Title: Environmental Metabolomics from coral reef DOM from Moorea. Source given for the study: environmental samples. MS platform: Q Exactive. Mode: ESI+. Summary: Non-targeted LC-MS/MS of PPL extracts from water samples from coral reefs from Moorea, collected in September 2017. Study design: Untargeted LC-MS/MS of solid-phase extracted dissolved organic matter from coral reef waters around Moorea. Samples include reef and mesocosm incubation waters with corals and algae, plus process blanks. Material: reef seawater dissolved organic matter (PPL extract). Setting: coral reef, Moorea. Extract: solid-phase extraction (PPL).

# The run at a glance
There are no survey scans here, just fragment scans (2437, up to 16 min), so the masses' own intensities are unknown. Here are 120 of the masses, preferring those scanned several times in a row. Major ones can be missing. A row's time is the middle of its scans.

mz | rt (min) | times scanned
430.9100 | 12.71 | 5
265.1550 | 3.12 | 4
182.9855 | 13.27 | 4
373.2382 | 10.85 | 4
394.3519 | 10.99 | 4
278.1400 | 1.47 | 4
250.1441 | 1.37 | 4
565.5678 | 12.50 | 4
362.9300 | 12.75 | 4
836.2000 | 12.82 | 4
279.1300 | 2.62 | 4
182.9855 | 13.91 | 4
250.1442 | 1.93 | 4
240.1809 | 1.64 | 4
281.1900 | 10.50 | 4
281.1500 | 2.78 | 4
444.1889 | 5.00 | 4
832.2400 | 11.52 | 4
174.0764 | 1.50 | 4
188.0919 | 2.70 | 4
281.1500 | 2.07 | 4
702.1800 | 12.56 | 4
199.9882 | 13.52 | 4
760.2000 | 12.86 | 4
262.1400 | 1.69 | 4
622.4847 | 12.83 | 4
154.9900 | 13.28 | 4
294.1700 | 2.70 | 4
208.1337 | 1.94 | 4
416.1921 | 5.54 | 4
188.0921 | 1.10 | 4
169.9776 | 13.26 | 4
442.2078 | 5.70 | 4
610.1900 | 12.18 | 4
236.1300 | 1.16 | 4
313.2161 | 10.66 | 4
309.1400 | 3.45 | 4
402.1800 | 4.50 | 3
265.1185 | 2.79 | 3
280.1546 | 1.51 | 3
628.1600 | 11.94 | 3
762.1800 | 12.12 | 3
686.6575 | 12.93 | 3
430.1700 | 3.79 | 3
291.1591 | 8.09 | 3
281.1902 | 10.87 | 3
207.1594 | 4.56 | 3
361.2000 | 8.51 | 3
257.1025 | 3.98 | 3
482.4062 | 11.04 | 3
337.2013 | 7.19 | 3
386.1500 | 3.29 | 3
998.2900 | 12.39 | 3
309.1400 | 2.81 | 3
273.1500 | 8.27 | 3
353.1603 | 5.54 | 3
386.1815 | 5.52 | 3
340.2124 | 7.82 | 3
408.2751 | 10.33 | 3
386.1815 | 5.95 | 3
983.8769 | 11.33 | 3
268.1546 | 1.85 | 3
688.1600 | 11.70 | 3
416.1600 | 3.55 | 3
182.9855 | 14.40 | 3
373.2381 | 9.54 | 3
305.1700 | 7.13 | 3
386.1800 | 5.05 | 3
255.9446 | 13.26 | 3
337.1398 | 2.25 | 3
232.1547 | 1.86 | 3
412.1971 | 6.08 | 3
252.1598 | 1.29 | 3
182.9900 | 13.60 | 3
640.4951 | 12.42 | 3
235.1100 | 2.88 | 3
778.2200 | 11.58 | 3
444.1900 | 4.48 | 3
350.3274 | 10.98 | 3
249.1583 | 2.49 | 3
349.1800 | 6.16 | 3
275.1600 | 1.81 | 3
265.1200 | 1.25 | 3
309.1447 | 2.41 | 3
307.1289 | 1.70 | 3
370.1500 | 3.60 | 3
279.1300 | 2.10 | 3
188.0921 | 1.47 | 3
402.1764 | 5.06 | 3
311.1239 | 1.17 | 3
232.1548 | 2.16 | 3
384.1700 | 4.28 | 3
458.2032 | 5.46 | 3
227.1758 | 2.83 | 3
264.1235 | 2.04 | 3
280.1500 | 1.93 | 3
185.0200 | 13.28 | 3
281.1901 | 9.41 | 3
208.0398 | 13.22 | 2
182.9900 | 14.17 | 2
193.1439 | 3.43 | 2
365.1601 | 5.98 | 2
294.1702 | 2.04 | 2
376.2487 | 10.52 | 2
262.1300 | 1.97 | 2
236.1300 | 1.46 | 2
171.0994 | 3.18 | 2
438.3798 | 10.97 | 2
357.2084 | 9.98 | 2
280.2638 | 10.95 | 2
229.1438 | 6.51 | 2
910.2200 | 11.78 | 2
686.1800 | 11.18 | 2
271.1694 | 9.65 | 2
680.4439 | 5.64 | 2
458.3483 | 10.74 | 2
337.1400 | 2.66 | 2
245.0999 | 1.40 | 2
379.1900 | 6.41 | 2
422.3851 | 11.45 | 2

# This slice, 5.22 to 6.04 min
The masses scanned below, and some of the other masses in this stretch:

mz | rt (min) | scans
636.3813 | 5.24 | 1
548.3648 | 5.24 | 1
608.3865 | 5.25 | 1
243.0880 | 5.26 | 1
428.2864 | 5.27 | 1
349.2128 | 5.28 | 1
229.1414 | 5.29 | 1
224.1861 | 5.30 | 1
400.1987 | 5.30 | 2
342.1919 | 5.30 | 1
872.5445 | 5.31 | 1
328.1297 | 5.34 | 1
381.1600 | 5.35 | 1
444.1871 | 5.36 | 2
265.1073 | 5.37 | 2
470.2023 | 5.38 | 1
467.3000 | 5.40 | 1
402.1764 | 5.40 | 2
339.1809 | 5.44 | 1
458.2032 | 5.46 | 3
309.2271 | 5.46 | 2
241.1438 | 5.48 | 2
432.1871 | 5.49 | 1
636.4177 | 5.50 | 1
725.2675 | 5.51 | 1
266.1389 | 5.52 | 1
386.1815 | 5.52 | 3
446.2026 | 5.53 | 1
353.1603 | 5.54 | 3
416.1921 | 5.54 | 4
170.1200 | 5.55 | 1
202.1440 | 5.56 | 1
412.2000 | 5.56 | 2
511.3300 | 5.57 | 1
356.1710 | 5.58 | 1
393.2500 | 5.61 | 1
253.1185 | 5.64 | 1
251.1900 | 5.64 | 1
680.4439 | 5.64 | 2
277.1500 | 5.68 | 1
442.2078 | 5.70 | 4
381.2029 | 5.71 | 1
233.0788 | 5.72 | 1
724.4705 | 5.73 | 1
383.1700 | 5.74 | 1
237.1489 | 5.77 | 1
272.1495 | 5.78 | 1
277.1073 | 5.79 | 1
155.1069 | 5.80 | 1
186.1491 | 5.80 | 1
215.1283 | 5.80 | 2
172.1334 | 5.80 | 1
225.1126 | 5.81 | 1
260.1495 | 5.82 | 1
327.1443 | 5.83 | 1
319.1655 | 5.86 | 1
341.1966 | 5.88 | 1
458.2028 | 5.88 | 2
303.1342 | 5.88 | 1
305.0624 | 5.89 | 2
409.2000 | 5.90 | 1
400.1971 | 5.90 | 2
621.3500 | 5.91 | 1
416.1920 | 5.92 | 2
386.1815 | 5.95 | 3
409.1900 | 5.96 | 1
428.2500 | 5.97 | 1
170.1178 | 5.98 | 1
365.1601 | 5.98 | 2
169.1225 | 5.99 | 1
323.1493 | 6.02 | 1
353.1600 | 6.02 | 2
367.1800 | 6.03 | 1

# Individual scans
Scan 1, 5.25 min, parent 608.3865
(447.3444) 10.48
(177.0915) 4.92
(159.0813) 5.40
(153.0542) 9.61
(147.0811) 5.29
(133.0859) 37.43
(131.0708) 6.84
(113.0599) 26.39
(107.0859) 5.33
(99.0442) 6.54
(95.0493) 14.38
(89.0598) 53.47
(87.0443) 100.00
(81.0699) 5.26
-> [M+NH4]+ of C26H54O14, probably HO-PEG13-OH, OCCOCCOCCOCCOCCOCCOCCOCCOCCOCCOCCOCCOCCO. Likely class: Organooxygen compounds.
Candidates for C26H54O14 [M+NH4]+, with the chance of each: HO-PEG13-OH, OCCOCCOCCOCCOCCOCCOCCOCCOCCOCCOCCOCCOCCO, p=0.74; something else, p=0.26
Fragment ions: 177.0915: C11H13O2+; 159.0813: C11H11O+; 153.0542: C8H9O3+; 147.0811: C10H11O+; 133.0859: C6H13O3+; 131.0708: C6H11O3+; 113.0599: C6H9O2+; 107.0859: C8H11+; 99.0442: C5H7O2+; 95.0493: C6H7O+; 89.0598: C4H9O2+; 87.0443: C4H7O2+; 81.0699: C6H9+

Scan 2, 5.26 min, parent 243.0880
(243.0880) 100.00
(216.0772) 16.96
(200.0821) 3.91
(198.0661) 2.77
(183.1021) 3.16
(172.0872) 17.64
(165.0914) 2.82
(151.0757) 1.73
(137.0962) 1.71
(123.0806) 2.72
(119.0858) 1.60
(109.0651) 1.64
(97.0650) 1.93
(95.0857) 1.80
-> [M+H]+ of C12H10N4O2; probably lumichrome, Cc1cc2nc3[nH]c(=O)[nH]c(=O)c3nc2cc1C or a near isomer.
Fragment ions: 243.0880: C12H11N4O2+ precursor; 216.0772: C11H10N3O2+ (HCN lost); 200.0821: C11H10N3O+ (HNCO lost); 198.0661: C11H8N3O+ (CH3NO lost); 172.0872: C10H10N3+ (C2HNO2 lost); 119.0858: C9H11+

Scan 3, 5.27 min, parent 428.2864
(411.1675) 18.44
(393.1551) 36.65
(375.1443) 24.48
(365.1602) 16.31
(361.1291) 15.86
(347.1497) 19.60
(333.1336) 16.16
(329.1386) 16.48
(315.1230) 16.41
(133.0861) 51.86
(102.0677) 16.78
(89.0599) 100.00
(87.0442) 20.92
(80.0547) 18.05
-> C19H42NO9+; most likely C19H38O9 as [M+NH4]+. No structure assigned. Much of the strong signal is not assigned to this ion.

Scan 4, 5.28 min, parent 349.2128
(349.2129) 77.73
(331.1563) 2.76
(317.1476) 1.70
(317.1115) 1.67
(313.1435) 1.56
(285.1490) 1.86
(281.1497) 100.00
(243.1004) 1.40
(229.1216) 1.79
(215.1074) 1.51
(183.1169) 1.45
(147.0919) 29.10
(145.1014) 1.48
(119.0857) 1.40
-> Tentative composition C19H29N2O4+.
Fragment ions: 349.2129: C19H29N2O4+ precursor; 281.1497: C14H21N2O4+ (C5H8 lost); 147.0919: C9H11N2+

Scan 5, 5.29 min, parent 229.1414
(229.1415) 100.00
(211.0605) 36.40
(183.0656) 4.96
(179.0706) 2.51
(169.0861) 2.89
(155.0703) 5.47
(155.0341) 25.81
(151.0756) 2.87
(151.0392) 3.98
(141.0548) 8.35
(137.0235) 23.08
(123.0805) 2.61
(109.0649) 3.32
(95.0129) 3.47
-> The ion is C10H22NaO4+. Another ion of the same compound would help confirm this.

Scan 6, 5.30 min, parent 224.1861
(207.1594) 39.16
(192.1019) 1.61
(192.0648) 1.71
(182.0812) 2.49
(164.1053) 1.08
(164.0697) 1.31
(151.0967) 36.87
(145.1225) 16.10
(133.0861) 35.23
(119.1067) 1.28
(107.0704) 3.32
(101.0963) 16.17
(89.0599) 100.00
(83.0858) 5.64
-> [M+NH4]+ of C10H22O4: Triethylene glycol monobutyl ether, CCCCOCCOCCOCCO. Likely class: Organooxygen compounds.
Candidates for C10H22O4 [M+NH4]+, with the chance of each: Triethylene glycol monobutyl ether, CCCCOCCOCCOCCO, p=0.96; something else, p=0.04
Fragment ions: 207.1594: C10H23O4+ (NH3 lost); 151.0967: C6H15O4+ (C4H11N lost); 145.1225: C8H17O2+; 101.0963: C6H13O+; 89.0599: C4H9O2+; 83.0858: C6H11+

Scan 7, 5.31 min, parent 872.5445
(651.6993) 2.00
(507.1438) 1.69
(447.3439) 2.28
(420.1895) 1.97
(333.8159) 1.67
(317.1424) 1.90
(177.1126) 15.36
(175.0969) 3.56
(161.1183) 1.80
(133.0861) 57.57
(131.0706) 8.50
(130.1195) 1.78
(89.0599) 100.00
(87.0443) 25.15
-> [M+NH4]+ of C38H78O20, probably OCCOCCOCCOCCOCCOCCOCCOCCOCCOCCOCCOCCOCCOCCOCCOCCOCCOCCOCCO.
Candidates for C38H78O20 [M+NH4]+, with the chance of each: OCCOCCOCCOCCOCCOCCOCCOCCOCCOCCOCCOCCOCCOCCOCCOCCOCCOCCOCCO, p=0.73; something else, p=0.27
Fragment ions: 177.1126: C8H17O4+; 133.0861: C6H13O3+; 131.0706: C6H11O3+; 89.0599: C4H9O2+; 87.0443: C4H7O2+

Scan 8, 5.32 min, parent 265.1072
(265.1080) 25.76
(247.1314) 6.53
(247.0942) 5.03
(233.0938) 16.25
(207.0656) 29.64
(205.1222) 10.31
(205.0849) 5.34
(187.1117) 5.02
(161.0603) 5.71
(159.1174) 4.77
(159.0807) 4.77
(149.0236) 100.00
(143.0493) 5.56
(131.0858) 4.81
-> The ion is C14H17O5+.
Fragment ions: 265.1080: C14H17O5+ precursor; 207.0656: C11H11O4+ (C3H6O lost); 187.1117: C13H15O+ (CH2O4 lost); 161.0603: C10H9O2+; 159.1174: C12H15+; 159.0807: C11H11O+; 149.0236: C8H5O3+; 143.0493: C10H7O+; 131.0858: C10H11+

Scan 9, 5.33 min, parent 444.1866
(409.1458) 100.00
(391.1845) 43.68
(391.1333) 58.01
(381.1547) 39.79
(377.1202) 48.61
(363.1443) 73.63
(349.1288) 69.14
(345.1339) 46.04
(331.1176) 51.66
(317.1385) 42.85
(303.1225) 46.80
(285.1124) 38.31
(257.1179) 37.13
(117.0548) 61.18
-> The ion is C20H30NO10+.
Fragment ions: 391.1845: C17H29NO9+•; 381.1547: C19H25O8+ (CH5NO2 lost); 363.1443: C19H23O7+; 349.1288: C18H21O7+; 345.1339: C19H21O6+; 331.1176: C18H19O6+; 317.1385: C18H21O5+; 303.1225: C17H19O5+; 285.1124: C17H17O4+; 117.0548: C5H9O3+

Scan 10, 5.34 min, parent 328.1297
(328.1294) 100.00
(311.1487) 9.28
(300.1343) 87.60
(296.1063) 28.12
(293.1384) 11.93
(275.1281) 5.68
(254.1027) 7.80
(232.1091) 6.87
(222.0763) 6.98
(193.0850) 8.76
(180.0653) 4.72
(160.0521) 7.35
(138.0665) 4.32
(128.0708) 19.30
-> C17H18N3O4+; most likely C17H17N3O4 as [M+H]+. No structure assigned.
Fragment ions: 328.1294: C17H18N3O4+ precursor; 300.1343: C16H18N3O3+ (CO lost); 232.1091: C12H14N3O2+ (C5H4O2 lost); 222.0763: C11H12NO4+; 193.0850: C9H11N3O2+•; 180.0653: C9H10NO3+; 138.0665: C6H8N3O+; 128.0708: C6H10NO2+

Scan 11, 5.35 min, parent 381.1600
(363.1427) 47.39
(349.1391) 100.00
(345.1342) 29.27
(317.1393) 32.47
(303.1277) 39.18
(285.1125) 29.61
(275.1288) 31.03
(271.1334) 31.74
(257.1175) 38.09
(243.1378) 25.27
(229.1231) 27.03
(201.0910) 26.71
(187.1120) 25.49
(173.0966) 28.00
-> Likely calcium adduct ion: CaC15H32NO5Cl+.

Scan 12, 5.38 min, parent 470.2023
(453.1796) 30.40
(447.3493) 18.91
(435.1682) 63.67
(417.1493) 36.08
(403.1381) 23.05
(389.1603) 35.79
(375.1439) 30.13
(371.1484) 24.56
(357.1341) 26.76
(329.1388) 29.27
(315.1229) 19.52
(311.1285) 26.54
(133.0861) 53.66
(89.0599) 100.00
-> C22H32NO10+; most likely C22H28O10 as [M+NH4]+. No structure assigned.
Fragment ions: 403.1381: C21H23O8+; 389.1603: C21H25O7+; 375.1439: C20H23O7+; 371.1484: C21H23O6+; 357.1341: C20H21O6+; 329.1388: C19H21O5+; 311.1285: C19H19O4+; 133.0861: C6H13O3+; 89.0599: C4H9O2+

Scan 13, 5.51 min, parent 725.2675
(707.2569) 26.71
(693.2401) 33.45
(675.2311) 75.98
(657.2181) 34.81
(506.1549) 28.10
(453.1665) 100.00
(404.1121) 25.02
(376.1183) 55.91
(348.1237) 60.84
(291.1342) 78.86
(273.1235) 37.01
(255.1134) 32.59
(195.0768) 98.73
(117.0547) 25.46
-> Precursor loses H2O to 707.2569, CH4O to 693.2401. Low-mass fragments fit 117.0547 C5H9O3+. Tentative formulas, best first: C35H41N4O13+ 0.25. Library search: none.

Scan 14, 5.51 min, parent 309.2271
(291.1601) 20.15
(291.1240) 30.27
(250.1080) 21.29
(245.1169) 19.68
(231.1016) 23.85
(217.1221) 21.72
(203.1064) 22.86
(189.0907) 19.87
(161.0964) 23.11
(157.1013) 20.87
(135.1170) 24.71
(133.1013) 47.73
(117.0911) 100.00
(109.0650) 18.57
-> C15H33O6+; most likely C15H32O6 as [M+H]+. No structure assigned.
Fragment ions: 161.0964: C11H13O+; 157.1013: C12H13+; 135.1170: C10H15+; 133.1013: C10H13+; 117.0911: C6H13O2+; 109.0650: C7H9O+

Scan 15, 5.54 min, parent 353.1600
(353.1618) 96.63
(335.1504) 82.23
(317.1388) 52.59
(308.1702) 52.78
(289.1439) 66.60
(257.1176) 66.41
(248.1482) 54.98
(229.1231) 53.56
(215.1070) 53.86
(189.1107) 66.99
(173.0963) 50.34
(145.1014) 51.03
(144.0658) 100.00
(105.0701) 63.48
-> Tentative composition C18H25O7+.
Fragment ions: 353.1618: C18H25O7+ precursor; 335.1504: C18H23O6+ (H2O lost); 317.1388: C18H21O5+ (2 H2O lost); 289.1439: C17H21O4+ (CH2O2 + H2O lost); 257.1176: C16H17O3+; 229.1231: C15H17O2+; 215.1070: C14H15O2+; 173.0963: C12H13O+; 105.0701: C8H9+

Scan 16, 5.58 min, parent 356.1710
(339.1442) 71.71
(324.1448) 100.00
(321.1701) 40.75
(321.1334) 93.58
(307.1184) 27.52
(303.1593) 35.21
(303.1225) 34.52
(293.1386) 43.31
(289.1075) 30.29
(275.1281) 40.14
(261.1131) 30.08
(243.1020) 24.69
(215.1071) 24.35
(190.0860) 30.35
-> The ion is C17H26NO7+.
Fragment ions: 339.1442: C17H23O7+ (NH3 lost); 324.1448: C16H22NO6+ (CH4O lost); 321.1334: C17H21O6+ (H2O + NH3 lost); 307.1184: C16H19O6+; 303.1225: C17H19O5+ (2 H2O + NH3 lost); 293.1386: C16H21O5+ (CH5NO2 lost); 289.1075: C16H17O5+; 275.1281: C16H19O4+; 261.1131: C15H17O4+; 243.1020: C15H15O3+; 215.1071: C14H15O2+; 190.0860: C11H12NO2+

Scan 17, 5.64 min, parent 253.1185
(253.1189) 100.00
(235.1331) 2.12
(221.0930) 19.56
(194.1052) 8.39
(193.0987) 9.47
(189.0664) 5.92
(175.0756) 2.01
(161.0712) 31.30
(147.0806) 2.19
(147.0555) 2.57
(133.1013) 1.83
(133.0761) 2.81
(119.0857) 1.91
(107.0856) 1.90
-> C12H17N2O4+; most likely C12H16N2O4 as [M+H]+. No structure assigned.
Candidates for C12H16N2O4 [M+H]+, with the chance of each: methyl 3-[5-(3-methoxy-3-oxopropyl)pyrazin-2-yl]propanoate, COC(=O)CCc1cnc(CCC(=O)OC)cn1, p=0.11; something else, p=0.89
Fragment ions: 253.1189: C12H17N2O4+ precursor; 221.0930: C11H13N2O3+ (CH4O lost); 194.1052: C10H14N2O2+•; 189.0664: C10H9N2O2+; 175.0756: C11H11O2+ (CH6N2O2 lost); 161.0712: C9H9N2O+ (C3H8O3 lost); 147.0806: C10H11O+; 147.0555: C8H7N2O+; 133.1013: C10H13+; 133.0761: C8H9N2+; 119.0857: C9H11+; 107.0856: C8H11+

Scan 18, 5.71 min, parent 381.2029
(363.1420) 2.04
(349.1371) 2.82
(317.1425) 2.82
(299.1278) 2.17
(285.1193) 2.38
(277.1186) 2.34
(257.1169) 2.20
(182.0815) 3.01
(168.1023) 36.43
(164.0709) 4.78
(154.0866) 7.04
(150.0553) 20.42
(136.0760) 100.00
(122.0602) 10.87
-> Low-mass fragments fit 168.1023 C9H14NO2+, 154.0866 C8H12NO2+, 136.0760 C8H10NO+, 122.0602 C7H8NO+. Possible markers: 136.0760 (tyrosine immonium). Tentative formulas, best first: C19H29N2O6+ 0.43. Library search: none.

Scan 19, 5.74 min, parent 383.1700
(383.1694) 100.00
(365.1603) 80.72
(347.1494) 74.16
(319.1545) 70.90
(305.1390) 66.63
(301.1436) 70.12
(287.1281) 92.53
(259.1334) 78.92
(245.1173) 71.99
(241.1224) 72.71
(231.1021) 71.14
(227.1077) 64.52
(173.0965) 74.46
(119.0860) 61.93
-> C19H27O8+; most likely C19H26O8 as [M+H]+. No structure assigned.
Fragment ions: 383.1694: C19H27O8+ precursor; 365.1603: C19H25O7+ (H2O lost); 347.1494: C19H23O6+ (2 H2O lost); 319.1545: C18H23O5+ (CH2O2 + H2O lost); 305.1390: C17H21O5+ (C2H6O3 lost); 301.1436: C18H21O4+; 287.1281: C17H19O4+; 259.1334: C16H19O3+; 245.1173: C15H17O3+; 241.1224: C16H17O2+; 231.1021: C14H15O3+; 173.0965: C12H13O+; 119.0860: C9H11+

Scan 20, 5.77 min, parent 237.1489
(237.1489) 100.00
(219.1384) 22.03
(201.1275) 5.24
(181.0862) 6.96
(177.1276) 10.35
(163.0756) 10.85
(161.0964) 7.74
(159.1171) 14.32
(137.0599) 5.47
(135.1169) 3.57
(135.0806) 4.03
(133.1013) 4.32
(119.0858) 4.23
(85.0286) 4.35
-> C14H21O3+; most likely C14H20O3 as [M+H]+. No structure assigned.
Fragment ions: 237.1489: C14H21O3+ precursor; 219.1384: C14H19O2+ (H2O lost); 201.1275: C14H17O+ (2 H2O lost); 181.0862: C10H13O3+ (C4H8 lost); 177.1276: C12H17O+ (C2H4O2 lost); 163.0756: C10H11O2+ (C4H10O lost); 161.0964: C11H13O+ (C3H8O2 lost); 159.1171: C12H15+ (C2H6O3 lost); 137.0599: C8H9O2+; 135.1169: C10H15+; 135.0806: C9H11O+; 133.1013: C10H13+; 119.0858: C9H11+; 85.0286: C4H5O2+

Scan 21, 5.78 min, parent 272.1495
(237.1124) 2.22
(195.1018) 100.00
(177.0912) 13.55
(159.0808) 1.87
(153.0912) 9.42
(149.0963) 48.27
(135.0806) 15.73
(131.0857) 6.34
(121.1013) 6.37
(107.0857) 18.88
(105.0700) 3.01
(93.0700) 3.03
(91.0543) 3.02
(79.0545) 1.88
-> The ion is C13H22NO5+.
Fragment ions: 195.1018: C11H15O3+ (C2H7NO2 lost); 177.0912: C11H13O2+; 153.0912: C9H13O2+; 149.0963: C10H13O+; 135.0806: C9H11O+; 131.0857: C10H11+; 121.1013: C9H13+; 107.0857: C8H11+

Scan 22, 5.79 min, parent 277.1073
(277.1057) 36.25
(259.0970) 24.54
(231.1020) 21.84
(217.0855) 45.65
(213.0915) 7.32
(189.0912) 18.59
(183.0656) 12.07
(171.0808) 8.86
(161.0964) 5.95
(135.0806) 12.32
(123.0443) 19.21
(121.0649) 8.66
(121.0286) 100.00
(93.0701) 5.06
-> The ion is C15H17O5+.
Fragment ions: 277.1057: C15H17O5+ precursor; 259.0970: C15H15O4+ (H2O lost); 231.1020: C14H15O3+ (CH2O2 lost); 217.0855: C13H13O3+ (C2H4O2 lost); 213.0915: C14H13O2+ (CH2O2 + H2O lost); 189.0912: C12H13O2+ (C3H4O3 lost); 183.0656: C9H11O4+ (C6H6O lost); 171.0808: C12H11O+; 161.0964: C11H13O+; 135.0806: C9H11O+; 123.0443: C7H7O2+; 121.0649: C8H9O+; 121.0286: C7H5O2+; 93.0701: C7H9+

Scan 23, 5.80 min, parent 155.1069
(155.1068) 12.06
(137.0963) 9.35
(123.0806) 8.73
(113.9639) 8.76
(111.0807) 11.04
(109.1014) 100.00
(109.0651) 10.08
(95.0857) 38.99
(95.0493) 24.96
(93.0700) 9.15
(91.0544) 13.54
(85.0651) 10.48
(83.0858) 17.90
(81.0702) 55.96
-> The ion is C9H15O2+.
Fragment ions: 155.1068: C9H15O2+ precursor; 137.0963: C9H13O+ (H2O lost); 123.0806: C8H11O+ (CH4O lost); 111.0807: C7H11O+ (C2H4O lost); 109.1014: C8H13+ (CH2O2 lost); 109.0651: C7H9O+ (C2H6O lost); 95.0857: C7H11+ (C2H4O2 lost); 95.0493: C6H7O+ (C3H8O lost); 93.0700: C7H9+ (C2H6O2 lost); 91.0544: C7H7+; 85.0651: C5H9O+ (C4H6O lost); 83.0858: C6H11+ (C3H4O2 lost); 81.0702: C6H9+ (C3H6O2 lost)

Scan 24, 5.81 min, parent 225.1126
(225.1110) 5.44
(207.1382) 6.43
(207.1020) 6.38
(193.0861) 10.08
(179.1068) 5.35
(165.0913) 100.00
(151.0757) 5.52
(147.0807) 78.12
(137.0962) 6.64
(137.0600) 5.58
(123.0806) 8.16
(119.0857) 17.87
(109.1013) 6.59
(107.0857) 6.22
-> The ion is C12H17O4+.
Fragment ions: 225.1110: C12H17O4+ precursor; 207.1020: C12H15O3+ (H2O lost); 193.0861: C11H13O3+ (CH4O lost); 179.1068: C11H15O2+ (CH2O2 lost); 165.0913: C10H13O2+ (C2H4O2 lost); 151.0757: C9H11O2+ (C3H6O2 lost); 147.0807: C10H11O+ (C2H6O3 lost); 137.0962: C9H13O+ (C3H4O3 lost); 137.0600: C8H9O2+ (C4H8O2 lost); 123.0806: C8H11O+; 119.0857: C9H11+; 109.1013: C8H13+; 107.0857: C8H11+

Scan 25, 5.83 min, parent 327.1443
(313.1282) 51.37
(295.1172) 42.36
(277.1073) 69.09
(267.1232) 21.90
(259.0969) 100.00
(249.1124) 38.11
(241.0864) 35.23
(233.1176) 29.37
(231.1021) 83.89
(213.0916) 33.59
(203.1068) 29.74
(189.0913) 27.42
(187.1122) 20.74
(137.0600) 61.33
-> C16H23O7+; most likely C16H22O7 as [M+H]+. No structure assigned.
Fragment ions: 313.1282: C15H21O7+ (CH2 lost); 295.1172: C15H19O6+ (CH4O lost); 277.1073: C15H17O5+; 267.1232: C14H19O5+ (C2H4O2 lost); 259.0969: C15H15O4+; 249.1124: C14H17O4+ (C2H6O3 lost); 241.0864: C15H13O3+; 233.1176: C14H17O3+ (C2H6O4 lost); 231.1021: C14H15O3+; 213.0916: C14H13O2+; 203.1068: C13H15O2+; 189.0913: C12H13O2+; 187.1122: C13H15O+; 137.0600: C8H9O2+

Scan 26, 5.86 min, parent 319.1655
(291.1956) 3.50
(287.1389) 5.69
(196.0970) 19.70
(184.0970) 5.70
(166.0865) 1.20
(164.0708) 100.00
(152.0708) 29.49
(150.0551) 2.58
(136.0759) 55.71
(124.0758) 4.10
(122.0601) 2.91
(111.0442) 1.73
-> C17H23N2O4+; most likely C17H22N2O4 as [M+H]+. No structure assigned.
Fragment ions: 287.1389: C16H19N2O3+ (CH4O lost); 196.0970: C10H14NO3+; 184.0970: C9H14NO3+; 164.0708: C9H10NO2+; 152.0708: C8H10NO2+; 136.0759: C8H10NO+; 124.0758: C7H10NO+

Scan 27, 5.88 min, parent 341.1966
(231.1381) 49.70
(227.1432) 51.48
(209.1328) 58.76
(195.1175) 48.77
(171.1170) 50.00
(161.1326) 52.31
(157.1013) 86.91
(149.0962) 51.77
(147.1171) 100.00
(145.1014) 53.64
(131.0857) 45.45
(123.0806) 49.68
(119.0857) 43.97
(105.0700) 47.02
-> C18H29O6+; most likely C18H28O6 as [M+H]+. No structure assigned.
Fragment ions: 231.1381: C15H19O2+; 227.1432: C16H19O+; 209.1328: C16H17+; 195.1175: C15H15+; 171.1170: C13H15+; 161.1326: C12H17+; 157.1013: C12H13+; 149.0962: C10H13O+; 147.1171: C11H15+; 131.0857: C10H11+; 123.0806: C8H11O+; 119.0857: C9H11+; 105.0700: C8H9+

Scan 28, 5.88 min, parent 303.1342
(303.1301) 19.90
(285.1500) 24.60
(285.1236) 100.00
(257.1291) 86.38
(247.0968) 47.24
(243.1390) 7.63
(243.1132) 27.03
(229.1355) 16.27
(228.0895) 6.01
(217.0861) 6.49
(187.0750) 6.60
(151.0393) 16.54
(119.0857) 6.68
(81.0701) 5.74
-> The ion is C16H19N2O4+.
Fragment ions: 285.1236: C16H17N2O3+ (H2O lost); 257.1291: C15H17N2O2+ (CH2O2 lost); 247.0968: C14H15O4+ (C2H4N2 lost); 243.1132: C14H15N2O2+ (C2H4O2 lost); 217.0861: C13H13O3+ (C3H6N2O lost); 187.0750: C12H11O2+; 151.0393: C8H7O3+; 119.0857: C9H11+; 81.0701: C6H9+

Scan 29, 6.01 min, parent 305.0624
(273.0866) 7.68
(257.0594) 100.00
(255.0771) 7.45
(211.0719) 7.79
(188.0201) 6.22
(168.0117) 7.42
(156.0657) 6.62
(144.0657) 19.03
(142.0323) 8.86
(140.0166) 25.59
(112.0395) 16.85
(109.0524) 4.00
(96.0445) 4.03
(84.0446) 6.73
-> The ion is C11H17N2O4S2+.
Fragment ions: 257.0594: C10H13N2O4S+ (CH4S lost); 211.0719: C9H11N2O4+ (C2H6S2 lost); 188.0201: C7H10NOS2+; 168.0117: C7H6NO2S+; 156.0657: C7H10NO3+; 144.0657: C6H10NO3+; 142.0323: C6H8NOS+; 140.0166: C6H6NOS+; 112.0395: C5H6NO2+; 96.0445: C5H6NO+; 84.0446: C4H6NO+

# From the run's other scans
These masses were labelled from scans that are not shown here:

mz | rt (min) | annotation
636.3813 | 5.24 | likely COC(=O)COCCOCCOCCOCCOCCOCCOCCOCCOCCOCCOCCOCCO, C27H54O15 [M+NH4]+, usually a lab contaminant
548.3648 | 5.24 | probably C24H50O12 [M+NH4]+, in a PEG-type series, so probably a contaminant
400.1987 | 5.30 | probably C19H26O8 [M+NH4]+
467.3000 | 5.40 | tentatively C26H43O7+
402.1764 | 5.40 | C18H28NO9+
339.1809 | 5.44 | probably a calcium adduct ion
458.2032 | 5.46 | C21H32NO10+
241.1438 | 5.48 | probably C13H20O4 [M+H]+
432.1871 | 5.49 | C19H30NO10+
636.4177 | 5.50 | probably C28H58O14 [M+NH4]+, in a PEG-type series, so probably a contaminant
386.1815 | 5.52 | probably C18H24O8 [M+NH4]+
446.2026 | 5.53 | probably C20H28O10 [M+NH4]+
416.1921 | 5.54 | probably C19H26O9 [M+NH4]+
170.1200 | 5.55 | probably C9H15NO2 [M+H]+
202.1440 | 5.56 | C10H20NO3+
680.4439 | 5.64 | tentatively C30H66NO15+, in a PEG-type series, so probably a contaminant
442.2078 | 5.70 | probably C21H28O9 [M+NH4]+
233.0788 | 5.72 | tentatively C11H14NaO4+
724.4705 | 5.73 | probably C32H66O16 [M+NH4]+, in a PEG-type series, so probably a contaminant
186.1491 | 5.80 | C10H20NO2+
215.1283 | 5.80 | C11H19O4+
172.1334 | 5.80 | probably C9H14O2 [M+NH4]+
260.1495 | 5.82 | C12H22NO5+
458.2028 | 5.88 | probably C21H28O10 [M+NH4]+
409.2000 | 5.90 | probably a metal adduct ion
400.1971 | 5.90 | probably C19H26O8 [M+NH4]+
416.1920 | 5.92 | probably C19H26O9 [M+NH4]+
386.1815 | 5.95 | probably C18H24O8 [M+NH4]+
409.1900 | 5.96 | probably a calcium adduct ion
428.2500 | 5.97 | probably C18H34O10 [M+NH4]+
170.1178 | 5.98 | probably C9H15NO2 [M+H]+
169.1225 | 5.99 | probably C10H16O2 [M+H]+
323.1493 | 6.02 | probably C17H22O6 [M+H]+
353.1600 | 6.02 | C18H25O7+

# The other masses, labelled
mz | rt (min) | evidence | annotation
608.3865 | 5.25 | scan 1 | likely HO-PEG13-OH, C26H54O14 [M+NH4]+, usually a lab contaminant
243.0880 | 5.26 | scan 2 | likely lumichrome or an isomer, C12H10N4O2 [M+H]+
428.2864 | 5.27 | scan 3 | probably C19H38O9 [M+NH4]+ (the spectrum may be mixed)
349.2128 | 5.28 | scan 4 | tentatively C19H29N2O4+
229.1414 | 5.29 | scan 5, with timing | probably [M+Na]+ of the molecule that gives 224.1861 (Triethylene glycol monobutyl ether), usually a lab contaminant
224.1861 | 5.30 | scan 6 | Triethylene glycol monobutyl ether, C10H22O4 [M+NH4]+, usually a lab contaminant
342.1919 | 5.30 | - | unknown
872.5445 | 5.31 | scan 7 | likely OCCOCCOCCOCCOCCOCCOCCOCCOCCOCCOCCOCCOCCOCCOCCOCCOCCOCCOCCO, C38H78O20 [M+NH4]+, usually a lab contaminant
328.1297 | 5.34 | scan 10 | probably C17H17N3O4 [M+H]+
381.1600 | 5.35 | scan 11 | probably a calcium adduct ion
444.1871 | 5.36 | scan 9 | C20H30NO10+
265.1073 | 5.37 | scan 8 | C14H17O5+
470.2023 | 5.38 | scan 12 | probably C22H28O10 [M+NH4]+
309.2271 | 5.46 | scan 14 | probably C15H32O6 [M+H]+
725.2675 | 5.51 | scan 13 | unknown
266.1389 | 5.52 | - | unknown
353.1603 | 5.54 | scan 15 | tentatively C18H25O7+
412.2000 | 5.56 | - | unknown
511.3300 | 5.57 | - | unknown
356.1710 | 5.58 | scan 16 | C17H26NO7+
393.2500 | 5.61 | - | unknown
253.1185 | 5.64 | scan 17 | probably C12H16N2O4 [M+H]+
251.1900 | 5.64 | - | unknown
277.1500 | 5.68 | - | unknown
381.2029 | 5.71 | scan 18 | unknown
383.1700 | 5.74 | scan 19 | probably C19H26O8 [M+H]+
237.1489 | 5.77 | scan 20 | probably C14H20O3 [M+H]+
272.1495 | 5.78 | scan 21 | C13H22NO5+
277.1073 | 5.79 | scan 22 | C15H17O5+
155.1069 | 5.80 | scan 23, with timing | probably [M+H]+ of the molecule that gives 172.1334 (C9H14O2)
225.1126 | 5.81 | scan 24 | C12H17O4+
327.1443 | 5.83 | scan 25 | probably C16H22O7 [M+H]+
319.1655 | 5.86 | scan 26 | probably C17H22N2O4 [M+H]+
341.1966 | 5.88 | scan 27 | probably C18H28O6 [M+H]+
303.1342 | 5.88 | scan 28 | C16H19N2O4+
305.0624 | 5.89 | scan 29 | C11H17N2O4S2+
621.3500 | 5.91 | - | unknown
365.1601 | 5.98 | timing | probably [M+H-H2O]+ of the molecule that gives 400.1971 (C19H26O8)
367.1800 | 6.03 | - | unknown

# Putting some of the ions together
- At 5.30 min, 2 masses probably come from one molecule, Triethylene glycol monobutyl ether (C10H22O4), usually a lab contaminant: 224.1861 [M+NH4]+ and 229.1414 [M+Na]+.
- At 5.80 min, 2 masses probably come from one molecule, C9H14O2: 172.1334 [M+NH4]+ and 155.1069 [M+H]+.
- At 5.90 min, 2 masses probably come from one molecule, C19H26O8: 400.1971 [M+NH4]+ and 365.1601 [M+H-H2O]+.